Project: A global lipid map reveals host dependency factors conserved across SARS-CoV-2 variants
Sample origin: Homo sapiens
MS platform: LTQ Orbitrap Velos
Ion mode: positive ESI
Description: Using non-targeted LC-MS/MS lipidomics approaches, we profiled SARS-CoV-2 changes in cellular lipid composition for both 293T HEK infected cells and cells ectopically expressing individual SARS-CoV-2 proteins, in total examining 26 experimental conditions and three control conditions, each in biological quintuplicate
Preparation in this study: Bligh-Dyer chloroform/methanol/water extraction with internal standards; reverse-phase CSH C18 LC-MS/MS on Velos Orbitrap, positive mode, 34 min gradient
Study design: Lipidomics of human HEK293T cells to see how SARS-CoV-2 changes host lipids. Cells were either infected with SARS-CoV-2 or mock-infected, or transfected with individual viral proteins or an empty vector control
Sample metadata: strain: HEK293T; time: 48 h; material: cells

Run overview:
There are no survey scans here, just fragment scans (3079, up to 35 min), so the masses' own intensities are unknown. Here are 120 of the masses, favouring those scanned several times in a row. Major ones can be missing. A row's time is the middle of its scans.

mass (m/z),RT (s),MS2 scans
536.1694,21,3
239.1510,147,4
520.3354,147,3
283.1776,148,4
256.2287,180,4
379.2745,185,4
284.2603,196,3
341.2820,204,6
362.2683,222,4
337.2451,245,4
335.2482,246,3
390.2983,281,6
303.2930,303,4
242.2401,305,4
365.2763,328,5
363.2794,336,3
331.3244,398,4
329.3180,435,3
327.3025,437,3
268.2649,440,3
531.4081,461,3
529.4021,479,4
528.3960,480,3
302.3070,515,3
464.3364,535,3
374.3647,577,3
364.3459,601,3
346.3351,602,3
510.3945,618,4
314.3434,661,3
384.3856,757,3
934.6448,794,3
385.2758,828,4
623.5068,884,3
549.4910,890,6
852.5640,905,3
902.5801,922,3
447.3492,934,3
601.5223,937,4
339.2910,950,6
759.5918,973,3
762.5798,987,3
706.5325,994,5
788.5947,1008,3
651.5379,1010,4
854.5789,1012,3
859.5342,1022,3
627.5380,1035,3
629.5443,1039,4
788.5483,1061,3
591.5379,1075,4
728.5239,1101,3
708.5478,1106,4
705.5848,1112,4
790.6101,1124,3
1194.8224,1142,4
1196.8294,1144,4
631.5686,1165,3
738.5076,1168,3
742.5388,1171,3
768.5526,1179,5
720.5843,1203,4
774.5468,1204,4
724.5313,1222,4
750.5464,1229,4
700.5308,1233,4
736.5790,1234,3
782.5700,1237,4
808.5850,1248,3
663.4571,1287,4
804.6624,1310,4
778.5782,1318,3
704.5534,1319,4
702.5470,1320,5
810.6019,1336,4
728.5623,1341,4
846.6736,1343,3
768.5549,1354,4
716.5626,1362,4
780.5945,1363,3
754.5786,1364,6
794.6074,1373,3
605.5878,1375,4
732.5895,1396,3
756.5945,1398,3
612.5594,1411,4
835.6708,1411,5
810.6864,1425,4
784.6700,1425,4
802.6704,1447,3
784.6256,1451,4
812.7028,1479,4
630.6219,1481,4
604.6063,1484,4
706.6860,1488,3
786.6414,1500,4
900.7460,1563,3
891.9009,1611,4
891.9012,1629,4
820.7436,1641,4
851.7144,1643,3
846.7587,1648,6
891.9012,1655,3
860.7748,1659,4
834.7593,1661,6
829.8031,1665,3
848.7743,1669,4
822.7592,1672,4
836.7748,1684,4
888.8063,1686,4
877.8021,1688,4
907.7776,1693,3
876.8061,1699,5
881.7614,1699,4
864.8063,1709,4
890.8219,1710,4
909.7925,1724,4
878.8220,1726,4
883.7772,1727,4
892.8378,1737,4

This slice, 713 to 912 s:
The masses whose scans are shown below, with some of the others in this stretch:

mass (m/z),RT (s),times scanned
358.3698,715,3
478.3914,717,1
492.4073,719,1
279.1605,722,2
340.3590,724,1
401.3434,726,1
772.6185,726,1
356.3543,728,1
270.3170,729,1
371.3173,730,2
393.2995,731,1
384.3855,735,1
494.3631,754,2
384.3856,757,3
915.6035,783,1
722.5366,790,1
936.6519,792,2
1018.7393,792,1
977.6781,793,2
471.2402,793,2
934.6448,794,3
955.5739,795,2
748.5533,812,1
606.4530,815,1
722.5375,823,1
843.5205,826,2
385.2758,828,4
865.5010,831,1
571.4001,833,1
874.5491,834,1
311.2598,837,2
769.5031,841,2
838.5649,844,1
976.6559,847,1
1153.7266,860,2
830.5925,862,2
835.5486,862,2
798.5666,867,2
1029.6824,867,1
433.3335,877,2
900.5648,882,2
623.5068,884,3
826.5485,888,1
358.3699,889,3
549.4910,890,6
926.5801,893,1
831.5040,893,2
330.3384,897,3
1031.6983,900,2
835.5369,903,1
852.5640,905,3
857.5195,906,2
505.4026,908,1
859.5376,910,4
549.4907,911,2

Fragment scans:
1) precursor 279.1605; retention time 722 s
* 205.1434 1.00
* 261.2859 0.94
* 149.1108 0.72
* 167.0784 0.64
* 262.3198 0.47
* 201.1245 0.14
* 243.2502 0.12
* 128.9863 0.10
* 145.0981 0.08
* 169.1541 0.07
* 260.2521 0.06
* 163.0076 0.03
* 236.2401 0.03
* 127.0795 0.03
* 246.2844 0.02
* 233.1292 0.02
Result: Ion formula C16H23O4+; adduct and structure open. This scan alone may not settle the call. Some main peaks are unassigned, so the spectrum may be mixed.

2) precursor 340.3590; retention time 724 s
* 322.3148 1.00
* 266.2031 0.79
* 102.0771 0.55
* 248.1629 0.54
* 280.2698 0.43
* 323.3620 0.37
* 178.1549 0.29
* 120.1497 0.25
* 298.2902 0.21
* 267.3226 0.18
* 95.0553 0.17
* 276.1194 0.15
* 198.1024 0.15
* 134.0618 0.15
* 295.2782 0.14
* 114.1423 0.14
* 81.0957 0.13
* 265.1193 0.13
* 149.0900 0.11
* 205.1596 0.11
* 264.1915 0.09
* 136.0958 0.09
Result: Best ion formula, uncertain: C22H46NO+. This scan alone may not settle the call. Some main peaks are unassigned, so the spectrum may be mixed.

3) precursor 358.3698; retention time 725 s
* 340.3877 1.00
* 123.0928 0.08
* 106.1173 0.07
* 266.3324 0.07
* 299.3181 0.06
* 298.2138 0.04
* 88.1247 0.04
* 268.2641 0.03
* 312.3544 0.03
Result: Ion formula C22H48NO2+; adduct and structure open. This scan alone may not settle the call.

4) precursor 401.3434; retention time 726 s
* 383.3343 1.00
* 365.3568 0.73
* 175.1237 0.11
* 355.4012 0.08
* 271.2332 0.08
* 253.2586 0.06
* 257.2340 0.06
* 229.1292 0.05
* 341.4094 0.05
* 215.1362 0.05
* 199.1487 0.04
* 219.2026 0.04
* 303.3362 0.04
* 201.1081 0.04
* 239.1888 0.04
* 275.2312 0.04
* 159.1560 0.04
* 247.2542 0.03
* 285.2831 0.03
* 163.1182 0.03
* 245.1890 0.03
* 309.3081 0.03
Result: Ion C27H45O2+, likely [M+H]+ of C27H44O2; structure open. Confidence 0.90. Class: Steroids and steroid derivatives.
Assigned peaks: 383.3343 C27H43O+ loss of H2O; 199.1487 C15H19+
Possible structures for C27H44O2 [M+H]+ (probability): CC(C)CCCC(C)C1CCC2C3=C(CCC21C)C1(C)CCC(O)CC1CC3=O 0.14; cholesta-5,7-dien-3beta,4beta-diol, CC(C)CCCC(C)C1CCC2C3=CC=C4C(O)C(O)CCC4(C)C3CCC21C 0.08; cholesta-5,7-dien-3beta,24S-diol, CC(C)C(O)CCC(C)C1CCC2C3=CC=C4CC(O)CCC4(C)C3CCC21C 0.08; CC(C)CCCC(C)C1CCC2=C3C(=O)CC4CC(O)CCC4(C)C3CCC21C 0.07; CC(C)CCCC(C)C1CCC2C3=C(C(=O)CC21C)C1(C)CCC(O)CC1CC3 0.06; none of these 0.57

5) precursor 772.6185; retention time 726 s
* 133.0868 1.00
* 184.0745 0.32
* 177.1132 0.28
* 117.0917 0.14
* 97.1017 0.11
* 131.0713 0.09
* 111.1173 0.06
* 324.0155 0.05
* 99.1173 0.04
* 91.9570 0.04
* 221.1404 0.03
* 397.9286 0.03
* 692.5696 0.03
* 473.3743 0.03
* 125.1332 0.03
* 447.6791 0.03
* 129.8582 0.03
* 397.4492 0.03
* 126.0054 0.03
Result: By mass alone: 133.0868 C6H13O3+, 131.0713 C6H11O3+, 117.0917 C6H13O2+, 111.1173 C8H15+, 97.1017 C7H13+. No formula scored well. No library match.

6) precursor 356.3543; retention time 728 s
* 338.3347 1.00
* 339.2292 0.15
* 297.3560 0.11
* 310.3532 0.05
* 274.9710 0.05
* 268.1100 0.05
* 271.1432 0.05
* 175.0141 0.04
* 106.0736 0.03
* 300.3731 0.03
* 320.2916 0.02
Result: Best ion formula, uncertain: C22H46NO2+. Some main peaks are unassigned, so the spectrum may be mixed.

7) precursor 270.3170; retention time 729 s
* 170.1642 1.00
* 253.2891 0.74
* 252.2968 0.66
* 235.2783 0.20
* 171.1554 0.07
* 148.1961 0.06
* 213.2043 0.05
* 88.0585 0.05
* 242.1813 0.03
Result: Ion formula C18H40N+; adduct and structure open. Some main peaks are unassigned, so the spectrum may be mixed.

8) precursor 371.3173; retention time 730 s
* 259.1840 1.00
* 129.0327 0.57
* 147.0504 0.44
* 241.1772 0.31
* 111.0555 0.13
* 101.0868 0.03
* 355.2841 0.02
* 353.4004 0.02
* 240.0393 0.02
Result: Ion formula C22H43O4+; adduct and structure open. This scan alone may not settle the call. Some main peaks are unassigned, so the spectrum may be mixed.

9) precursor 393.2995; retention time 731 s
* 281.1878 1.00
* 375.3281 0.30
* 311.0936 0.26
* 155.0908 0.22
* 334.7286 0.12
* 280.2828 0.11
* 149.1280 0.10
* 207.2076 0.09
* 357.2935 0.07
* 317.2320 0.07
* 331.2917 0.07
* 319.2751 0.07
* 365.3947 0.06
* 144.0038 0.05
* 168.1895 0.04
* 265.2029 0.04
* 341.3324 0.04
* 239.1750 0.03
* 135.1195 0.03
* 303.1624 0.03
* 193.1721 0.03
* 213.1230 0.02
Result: Ion formula C22H42NaO4+; adduct and structure open. Another ion of the same compound would help confirm this. Some main peaks are unassigned, so the spectrum may be mixed.

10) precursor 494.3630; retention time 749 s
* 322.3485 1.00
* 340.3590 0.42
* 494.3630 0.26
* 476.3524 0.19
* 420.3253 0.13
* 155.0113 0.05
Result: Lipid LPE O-20:1 (C25H52NO6P, [M+H]+); chains and positions are not fixed. Confidence 0.91.
Assigned peaks: 494.3630 C25H53NO6P+ precursor; 476.3524 C25H51NO5P+ loss of H2O; 420.3253 C22H47NO4P+ loss of C3H6O2; 340.3590 C22H46NO+; 322.3485 C22H44N+; 155.0113 C3H8O5P+

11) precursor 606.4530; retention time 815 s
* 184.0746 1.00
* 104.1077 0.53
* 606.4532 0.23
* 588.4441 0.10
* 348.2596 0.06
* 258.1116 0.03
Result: Lipid: LPC 24:1 (C32H64NO7P, [M+H]+). The chain is known only by its carbons and double bonds.
Assigned peaks: 606.4532 C32H65NO7P+ precursor; 588.4441 C32H63NO6P+ loss of H2O; 184.0746 C5H15NO4P+; 104.1077 C5H14NO+

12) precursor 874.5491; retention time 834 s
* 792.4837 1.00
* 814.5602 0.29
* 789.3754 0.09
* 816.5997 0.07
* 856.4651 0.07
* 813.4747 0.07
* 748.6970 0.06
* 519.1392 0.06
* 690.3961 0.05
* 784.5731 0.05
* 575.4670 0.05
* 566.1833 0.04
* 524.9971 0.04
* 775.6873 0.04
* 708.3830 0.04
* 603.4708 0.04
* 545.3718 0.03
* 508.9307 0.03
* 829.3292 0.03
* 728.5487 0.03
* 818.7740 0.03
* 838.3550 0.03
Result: Ion formula C45H81NO13P+; adduct and structure open. Confidence 0.91. Class: Glycerophospholipids. Another ion of the same compound would help confirm this.
Assigned peaks: 792.4837 C43H71NO10P+

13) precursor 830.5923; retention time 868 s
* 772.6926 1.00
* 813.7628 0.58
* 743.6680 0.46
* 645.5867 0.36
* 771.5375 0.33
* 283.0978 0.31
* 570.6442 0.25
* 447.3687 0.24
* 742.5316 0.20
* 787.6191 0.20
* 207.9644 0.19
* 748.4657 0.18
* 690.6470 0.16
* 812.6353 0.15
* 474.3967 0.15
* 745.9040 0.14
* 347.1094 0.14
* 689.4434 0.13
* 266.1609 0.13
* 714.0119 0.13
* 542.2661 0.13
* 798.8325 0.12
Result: phosphatidylserine; PS 39:2; C45H84NO10P; [M+H]+. Only the total of carbons and double bonds is known.
Assigned peaks: 742.5316 C45H75O6P+•; 689.4434 C36H66O10P+; 645.5867 C42H77O4+; 474.3967 C30H52NO3+; 283.0978 C17H15O4+; 266.1609 C11H24NO6+

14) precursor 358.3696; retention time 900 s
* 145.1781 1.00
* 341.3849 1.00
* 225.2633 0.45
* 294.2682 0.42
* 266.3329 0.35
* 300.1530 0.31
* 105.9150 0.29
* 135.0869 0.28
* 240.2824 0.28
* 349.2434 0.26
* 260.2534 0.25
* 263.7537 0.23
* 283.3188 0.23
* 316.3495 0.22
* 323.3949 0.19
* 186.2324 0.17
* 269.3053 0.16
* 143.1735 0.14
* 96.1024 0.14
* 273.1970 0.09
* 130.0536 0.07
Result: Best ion formula, uncertain: C22H48NO2+.

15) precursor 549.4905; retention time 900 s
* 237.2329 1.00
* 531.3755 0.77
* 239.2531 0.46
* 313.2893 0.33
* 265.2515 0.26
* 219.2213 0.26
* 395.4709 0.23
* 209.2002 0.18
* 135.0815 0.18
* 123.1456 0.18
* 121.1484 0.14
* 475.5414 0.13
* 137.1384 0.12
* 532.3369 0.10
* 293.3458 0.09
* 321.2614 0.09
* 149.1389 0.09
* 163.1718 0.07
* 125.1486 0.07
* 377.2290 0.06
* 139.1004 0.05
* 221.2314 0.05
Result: Best ion formula, uncertain: C35H65O4+. This scan alone may not settle the call. Some main peaks are unassigned, so the spectrum may be mixed.

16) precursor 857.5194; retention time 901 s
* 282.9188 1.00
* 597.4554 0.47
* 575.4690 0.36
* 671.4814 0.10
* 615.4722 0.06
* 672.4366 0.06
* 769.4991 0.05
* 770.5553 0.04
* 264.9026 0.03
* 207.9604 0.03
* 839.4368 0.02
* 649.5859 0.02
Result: Best ion formula, uncertain: C43H79NaO13P+. This scan alone may not settle the call. Some main peaks are unassigned, so the spectrum may be mixed.

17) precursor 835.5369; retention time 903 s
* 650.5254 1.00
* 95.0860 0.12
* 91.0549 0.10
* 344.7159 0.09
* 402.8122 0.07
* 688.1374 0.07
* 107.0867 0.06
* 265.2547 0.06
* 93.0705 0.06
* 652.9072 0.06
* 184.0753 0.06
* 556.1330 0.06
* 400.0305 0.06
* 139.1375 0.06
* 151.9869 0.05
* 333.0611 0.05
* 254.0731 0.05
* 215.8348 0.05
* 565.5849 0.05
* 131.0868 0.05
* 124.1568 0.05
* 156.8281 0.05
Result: Best ion formula, uncertain: C48H76NaO10+. This scan alone may not settle the call.

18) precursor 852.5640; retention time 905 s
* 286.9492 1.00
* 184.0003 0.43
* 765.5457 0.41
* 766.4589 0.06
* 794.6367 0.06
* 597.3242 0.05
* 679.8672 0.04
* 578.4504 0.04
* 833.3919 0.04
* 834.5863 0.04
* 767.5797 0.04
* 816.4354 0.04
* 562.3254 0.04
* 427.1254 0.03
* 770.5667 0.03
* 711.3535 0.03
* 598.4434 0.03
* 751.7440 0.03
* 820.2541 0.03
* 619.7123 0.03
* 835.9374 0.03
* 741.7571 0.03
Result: Best ion formula, uncertain: C43H83NO13P+. Another ion of the same compound would help confirm this. Some main peaks are unassigned, so the spectrum may be mixed.

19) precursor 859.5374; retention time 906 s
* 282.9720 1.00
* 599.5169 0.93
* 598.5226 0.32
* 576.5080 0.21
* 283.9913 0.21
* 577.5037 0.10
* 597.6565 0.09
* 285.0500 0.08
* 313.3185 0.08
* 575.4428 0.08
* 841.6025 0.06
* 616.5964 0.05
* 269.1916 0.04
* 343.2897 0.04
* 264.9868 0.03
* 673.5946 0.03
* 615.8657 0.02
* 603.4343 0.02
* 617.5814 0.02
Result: Best ion formula, uncertain: C50H76NaO10+. This scan alone may not settle the call.

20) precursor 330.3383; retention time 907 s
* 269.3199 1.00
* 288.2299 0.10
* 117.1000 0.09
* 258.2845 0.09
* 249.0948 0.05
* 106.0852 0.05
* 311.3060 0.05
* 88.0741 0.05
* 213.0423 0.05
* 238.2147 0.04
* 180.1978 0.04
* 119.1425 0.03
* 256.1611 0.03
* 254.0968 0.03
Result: Best ion formula, uncertain: C20H44NO2+.

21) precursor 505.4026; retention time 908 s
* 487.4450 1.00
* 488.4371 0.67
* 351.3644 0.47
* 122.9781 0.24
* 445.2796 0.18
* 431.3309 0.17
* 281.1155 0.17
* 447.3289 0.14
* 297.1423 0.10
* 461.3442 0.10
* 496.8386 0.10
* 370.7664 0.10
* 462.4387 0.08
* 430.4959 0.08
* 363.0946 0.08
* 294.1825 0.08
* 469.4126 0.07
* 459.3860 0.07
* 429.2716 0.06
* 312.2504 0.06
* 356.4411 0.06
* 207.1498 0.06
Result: Best ion formula, uncertain: C30H53N2O4+. This scan alone may not settle the call. Some main peaks are unassigned, so the spectrum may be mixed.

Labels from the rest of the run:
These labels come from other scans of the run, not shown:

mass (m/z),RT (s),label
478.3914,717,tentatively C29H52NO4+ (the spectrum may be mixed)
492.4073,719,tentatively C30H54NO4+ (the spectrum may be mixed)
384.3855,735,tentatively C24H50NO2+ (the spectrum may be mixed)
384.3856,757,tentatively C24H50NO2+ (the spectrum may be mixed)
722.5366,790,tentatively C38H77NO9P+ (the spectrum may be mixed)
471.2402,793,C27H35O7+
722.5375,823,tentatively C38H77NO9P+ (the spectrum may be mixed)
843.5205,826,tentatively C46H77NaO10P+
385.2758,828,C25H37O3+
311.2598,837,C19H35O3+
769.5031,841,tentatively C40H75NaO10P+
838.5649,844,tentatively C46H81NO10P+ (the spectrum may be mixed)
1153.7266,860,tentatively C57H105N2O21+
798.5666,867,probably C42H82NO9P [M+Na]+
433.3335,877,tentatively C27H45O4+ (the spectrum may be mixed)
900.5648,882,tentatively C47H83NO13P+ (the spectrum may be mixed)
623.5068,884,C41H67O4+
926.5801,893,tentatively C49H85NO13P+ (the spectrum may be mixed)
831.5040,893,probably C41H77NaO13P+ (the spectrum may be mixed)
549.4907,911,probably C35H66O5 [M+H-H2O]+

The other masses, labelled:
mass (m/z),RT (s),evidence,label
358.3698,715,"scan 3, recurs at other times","probably C22H48NO2+ (perhaps background, or a peak's tail)"
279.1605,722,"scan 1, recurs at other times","probably C16H23O4+ (the spectrum may be mixed) (perhaps background, or a peak's tail)"
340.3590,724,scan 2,tentatively C22H46NO+ (the spectrum may be mixed)
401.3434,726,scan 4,probably C27H44O2 [M+H]+
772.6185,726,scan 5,unassigned
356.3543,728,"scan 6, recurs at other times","tentatively C22H46NO2+ (the spectrum may be mixed) (perhaps background, or a peak's tail)"
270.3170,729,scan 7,probably C18H40N+ (the spectrum may be mixed)
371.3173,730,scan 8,probably C22H43O4+ (the spectrum may be mixed)
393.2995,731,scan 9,probably C22H42NaO4+ (the spectrum may be mixed)
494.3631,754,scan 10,"LPE O-20:1, C25H52NO6P [M+H]+"
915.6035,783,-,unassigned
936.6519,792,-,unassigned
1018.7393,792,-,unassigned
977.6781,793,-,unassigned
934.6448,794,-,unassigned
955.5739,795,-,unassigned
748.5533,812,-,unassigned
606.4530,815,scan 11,"LPC 24:1, C32H64NO7P [M+H]+"
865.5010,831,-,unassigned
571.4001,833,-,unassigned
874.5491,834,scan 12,probably C45H81NO13P+
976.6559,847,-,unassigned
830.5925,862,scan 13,"PS 39:2, C45H84NO10P [M+H]+"
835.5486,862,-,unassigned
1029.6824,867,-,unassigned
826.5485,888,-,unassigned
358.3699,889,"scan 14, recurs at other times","tentatively C22H48NO2+ (perhaps background, or a peak's tail)"
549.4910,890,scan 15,tentatively C35H65O4+ (the spectrum may be mixed)
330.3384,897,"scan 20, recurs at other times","tentatively C20H44NO2+ (perhaps background, or a peak's tail)"
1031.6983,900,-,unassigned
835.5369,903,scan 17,tentatively C48H76NaO10+
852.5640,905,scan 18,tentatively C43H83NO13P+ (the spectrum may be mixed)
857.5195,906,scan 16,tentatively C43H79NaO13P+ (the spectrum may be mixed)
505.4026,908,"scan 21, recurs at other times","tentatively C30H53N2O4+ (the spectrum may be mixed) (perhaps background, or a peak's tail)"
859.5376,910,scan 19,tentatively C50H76NaO10+